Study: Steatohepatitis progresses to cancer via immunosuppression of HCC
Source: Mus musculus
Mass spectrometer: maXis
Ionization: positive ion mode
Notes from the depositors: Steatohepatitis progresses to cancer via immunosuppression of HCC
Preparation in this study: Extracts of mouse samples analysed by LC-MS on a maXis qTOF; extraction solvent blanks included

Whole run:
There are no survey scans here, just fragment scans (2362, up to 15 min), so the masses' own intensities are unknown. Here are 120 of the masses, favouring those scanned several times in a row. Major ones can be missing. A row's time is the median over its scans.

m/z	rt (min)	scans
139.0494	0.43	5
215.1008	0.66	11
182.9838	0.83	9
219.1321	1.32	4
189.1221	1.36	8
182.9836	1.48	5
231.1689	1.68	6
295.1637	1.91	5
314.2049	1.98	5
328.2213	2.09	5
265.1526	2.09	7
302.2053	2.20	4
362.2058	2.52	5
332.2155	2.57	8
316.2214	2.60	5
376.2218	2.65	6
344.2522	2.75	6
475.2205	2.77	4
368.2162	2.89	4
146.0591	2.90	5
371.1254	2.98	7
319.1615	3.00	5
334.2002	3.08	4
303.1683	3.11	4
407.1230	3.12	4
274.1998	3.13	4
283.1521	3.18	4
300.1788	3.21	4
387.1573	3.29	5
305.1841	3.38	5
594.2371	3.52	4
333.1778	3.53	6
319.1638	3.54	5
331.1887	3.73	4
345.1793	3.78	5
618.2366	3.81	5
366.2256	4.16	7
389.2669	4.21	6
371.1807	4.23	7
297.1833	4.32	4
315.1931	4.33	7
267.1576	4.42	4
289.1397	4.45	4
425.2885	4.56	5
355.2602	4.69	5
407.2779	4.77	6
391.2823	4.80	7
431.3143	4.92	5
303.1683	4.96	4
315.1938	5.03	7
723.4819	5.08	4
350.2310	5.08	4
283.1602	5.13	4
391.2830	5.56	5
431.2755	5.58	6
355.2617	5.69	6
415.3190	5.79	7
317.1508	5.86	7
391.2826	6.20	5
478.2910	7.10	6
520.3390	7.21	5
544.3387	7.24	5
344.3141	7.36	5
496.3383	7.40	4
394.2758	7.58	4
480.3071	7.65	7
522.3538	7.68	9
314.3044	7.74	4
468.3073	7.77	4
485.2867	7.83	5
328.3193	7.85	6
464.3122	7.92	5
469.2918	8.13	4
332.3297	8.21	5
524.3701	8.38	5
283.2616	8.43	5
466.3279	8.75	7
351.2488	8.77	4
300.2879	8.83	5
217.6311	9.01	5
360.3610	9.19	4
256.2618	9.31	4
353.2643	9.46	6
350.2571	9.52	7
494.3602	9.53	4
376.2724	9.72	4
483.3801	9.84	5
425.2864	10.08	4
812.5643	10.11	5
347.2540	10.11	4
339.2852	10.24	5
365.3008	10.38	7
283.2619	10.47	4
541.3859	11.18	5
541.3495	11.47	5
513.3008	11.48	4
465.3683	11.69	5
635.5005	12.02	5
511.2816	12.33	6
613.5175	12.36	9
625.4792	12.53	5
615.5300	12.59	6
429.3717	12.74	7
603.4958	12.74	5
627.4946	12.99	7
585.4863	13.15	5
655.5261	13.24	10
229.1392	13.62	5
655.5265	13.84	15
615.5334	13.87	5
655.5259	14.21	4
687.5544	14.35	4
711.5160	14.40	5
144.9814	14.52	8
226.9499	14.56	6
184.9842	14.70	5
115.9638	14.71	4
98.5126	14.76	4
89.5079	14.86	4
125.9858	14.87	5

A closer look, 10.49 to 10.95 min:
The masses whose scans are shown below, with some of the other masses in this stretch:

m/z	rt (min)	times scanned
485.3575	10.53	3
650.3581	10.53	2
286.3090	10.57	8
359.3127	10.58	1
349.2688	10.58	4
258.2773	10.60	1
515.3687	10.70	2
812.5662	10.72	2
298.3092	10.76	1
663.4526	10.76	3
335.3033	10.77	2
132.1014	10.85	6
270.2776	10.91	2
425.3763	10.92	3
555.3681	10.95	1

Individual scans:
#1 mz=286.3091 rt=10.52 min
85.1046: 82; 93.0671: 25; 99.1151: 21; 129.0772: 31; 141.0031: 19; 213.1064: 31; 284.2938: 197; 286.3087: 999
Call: Best ion formula, uncertain: C18H40NO+. This scan alone may not settle the call.

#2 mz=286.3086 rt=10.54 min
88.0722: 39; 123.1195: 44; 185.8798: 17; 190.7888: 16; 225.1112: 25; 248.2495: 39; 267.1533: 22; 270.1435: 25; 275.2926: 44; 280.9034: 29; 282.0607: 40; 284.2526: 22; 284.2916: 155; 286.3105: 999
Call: Best ion formula, uncertain: C18H40NO+. This scan alone may not settle the call.

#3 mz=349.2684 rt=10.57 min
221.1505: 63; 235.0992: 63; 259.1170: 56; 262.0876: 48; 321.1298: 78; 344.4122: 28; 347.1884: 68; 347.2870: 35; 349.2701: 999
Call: Best ion formula, uncertain: C20H38NaO3+. This ion alone may not settle the call.

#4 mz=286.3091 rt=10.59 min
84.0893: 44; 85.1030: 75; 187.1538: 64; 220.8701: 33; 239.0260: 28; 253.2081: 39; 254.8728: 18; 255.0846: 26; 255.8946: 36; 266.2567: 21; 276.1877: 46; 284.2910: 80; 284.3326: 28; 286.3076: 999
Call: Best ion formula, uncertain: C18H40NO+. This scan alone may not settle the call.

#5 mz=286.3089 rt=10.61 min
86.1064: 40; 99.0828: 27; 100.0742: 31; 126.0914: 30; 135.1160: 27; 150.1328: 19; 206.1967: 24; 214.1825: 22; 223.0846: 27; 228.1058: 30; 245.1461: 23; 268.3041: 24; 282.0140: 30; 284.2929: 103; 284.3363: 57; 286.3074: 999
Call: Best ion formula, uncertain: C18H40NO+. This scan alone may not settle the call.

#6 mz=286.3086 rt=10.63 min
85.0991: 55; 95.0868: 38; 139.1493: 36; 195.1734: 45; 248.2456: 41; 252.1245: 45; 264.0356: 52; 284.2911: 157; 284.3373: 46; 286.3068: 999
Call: Best ion formula, uncertain: C18H40NO+. This scan alone may not settle the call.

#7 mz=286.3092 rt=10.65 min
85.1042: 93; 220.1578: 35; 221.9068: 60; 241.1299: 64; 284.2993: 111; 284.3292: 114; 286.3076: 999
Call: Best ion formula, uncertain: C18H40NO+. This scan alone may not settle the call.

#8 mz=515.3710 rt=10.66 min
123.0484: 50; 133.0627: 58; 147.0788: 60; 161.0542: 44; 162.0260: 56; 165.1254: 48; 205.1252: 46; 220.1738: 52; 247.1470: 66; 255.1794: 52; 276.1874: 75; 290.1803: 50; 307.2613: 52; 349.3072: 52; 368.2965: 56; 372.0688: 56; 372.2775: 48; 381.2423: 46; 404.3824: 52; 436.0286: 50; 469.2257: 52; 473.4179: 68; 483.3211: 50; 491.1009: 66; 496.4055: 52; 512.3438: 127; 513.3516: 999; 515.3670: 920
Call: Best ion formula, uncertain: C30H52NaO5+. This scan alone may not settle the call.

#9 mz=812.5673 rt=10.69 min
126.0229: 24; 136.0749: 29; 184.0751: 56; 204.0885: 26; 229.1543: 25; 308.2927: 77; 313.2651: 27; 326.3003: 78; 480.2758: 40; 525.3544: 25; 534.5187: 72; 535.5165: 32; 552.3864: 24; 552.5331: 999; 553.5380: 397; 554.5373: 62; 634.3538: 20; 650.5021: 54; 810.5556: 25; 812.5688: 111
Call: Likely formula C41H82NO12P ([M+H]+, ion C41H83NO12P+).

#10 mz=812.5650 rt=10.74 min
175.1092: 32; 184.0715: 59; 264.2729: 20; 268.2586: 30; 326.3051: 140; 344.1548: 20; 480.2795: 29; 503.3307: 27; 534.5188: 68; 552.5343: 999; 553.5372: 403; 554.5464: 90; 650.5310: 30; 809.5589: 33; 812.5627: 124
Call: Likely formula C41H82NO12P ([M+H]+, ion C41H83NO12P+).

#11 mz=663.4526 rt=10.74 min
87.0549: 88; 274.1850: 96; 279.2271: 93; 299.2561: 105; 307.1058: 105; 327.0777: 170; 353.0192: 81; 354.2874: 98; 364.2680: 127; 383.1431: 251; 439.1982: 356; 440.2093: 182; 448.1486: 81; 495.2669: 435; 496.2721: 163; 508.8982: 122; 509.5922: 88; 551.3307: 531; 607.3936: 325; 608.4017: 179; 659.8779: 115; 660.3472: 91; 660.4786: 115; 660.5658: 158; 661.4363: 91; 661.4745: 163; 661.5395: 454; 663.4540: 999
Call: Precursor loses C4H8 to 607.3936. Likely formula C42H63O4P ([M+H]+, ion C42H64O4P+).

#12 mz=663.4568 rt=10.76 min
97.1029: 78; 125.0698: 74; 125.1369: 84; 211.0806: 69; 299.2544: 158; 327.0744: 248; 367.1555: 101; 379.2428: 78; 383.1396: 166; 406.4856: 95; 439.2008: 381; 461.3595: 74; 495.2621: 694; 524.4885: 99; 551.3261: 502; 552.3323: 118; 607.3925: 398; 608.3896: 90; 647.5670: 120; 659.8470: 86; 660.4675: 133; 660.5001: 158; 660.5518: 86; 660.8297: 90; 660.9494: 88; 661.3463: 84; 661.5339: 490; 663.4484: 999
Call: Precursor loses C4H8 to 607.3925. Likely formula C42H63O4P ([M+H]+, ion C42H64O4P+). Class: Organic phosphoric acids and derivatives.
Possible structures for C42H63O4P [M+H]+ (probability):
- Tris(2,4-di-tert-butylphenyl)phosphate, CC(C)(C)c1ccc(OP(=O)(Oc2ccc(C(C)(C)C)cc2C(C)(C)C)Oc2ccc(C(C)(C)C)cc2C(C)(C)C)c(C(C)(C)C)c1 43%
- tris(2,6-ditert-butylphenyl) phosphate, CC(C)(C)c1cccc(C(C)(C)C)c1OP(=O)(Oc1c(C(C)(C)C)cccc1C(C)(C)C)Oc1c(C(C)(C)C)cccc1C(C)(C)C 8%
- not listed 49%

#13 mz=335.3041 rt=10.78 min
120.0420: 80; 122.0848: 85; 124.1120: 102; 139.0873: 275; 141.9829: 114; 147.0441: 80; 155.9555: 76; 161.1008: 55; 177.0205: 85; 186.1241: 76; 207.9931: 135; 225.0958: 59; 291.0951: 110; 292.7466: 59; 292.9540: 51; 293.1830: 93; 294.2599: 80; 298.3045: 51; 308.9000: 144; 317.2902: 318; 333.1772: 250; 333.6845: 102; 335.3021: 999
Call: Best ion formula, uncertain: C21H39N2O+. This scan alone may not settle the call.

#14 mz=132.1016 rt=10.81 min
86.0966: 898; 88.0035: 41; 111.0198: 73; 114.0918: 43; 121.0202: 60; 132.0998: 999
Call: Precursor loses CH2O2 to 86.0966. Fragments with one fitting formula: 86.0966 C5H12N+. Tentative formulas, best first: C6H14NO2+, score 0.60. If right, neutral C6H13NO2, [M+H]+.

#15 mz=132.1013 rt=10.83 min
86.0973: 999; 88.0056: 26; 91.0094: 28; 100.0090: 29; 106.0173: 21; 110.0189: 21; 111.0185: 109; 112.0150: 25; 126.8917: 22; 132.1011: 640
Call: Tentatively Leucine, CC(C)CC(N)C(=O)O or a related isomer (C6H13NO2, [M+H]+). Class: Carboxylic acids and derivatives. This scan alone may not settle the call.

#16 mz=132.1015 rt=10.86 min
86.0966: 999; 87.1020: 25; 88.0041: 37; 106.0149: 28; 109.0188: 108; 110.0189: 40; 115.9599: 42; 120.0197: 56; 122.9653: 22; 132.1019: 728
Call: Precursor loses CH2O2 to 86.0966. Tentatively Leucine, CC(C)CC(N)C(=O)O or a related isomer (C6H13NO2, [M+H]+). Class: Carboxylic acids and derivatives.

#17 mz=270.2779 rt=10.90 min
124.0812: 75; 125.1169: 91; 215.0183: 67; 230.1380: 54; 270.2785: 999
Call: Best ion formula, uncertain: C17H36NO+. This scan alone may not settle the call.

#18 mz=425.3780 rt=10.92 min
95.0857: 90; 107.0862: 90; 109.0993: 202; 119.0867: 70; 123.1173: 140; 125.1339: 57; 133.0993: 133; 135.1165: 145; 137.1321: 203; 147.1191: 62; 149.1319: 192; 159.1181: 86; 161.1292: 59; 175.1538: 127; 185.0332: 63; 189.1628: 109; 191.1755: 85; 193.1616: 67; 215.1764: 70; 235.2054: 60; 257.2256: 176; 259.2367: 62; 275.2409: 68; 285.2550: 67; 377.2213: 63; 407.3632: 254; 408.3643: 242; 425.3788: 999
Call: Composition C30H49O+; not identified further.

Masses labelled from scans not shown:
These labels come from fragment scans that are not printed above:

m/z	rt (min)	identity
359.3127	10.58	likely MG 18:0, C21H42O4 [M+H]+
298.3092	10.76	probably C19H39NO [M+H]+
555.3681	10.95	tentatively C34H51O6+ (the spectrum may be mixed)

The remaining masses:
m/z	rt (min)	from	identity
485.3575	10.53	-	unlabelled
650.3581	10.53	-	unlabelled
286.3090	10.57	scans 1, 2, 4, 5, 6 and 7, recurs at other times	tentatively C18H40NO+ (perhaps background, or a peak's tail)
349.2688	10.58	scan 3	tentatively C20H38NaO3+
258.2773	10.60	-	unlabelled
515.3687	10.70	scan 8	tentatively C30H52NaO5+
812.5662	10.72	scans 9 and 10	probably C41H82NO12P [M+H]+
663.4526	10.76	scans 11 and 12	probably C42H63O4P [M+H]+
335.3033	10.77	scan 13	tentatively C21H39N2O+
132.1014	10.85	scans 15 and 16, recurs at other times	tentatively Leucine or an isomer, C6H13NO2 [M+H]+ (perhaps background, or a peak's tail)
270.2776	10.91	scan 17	tentatively C17H36NO+
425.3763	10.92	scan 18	probably C30H49O+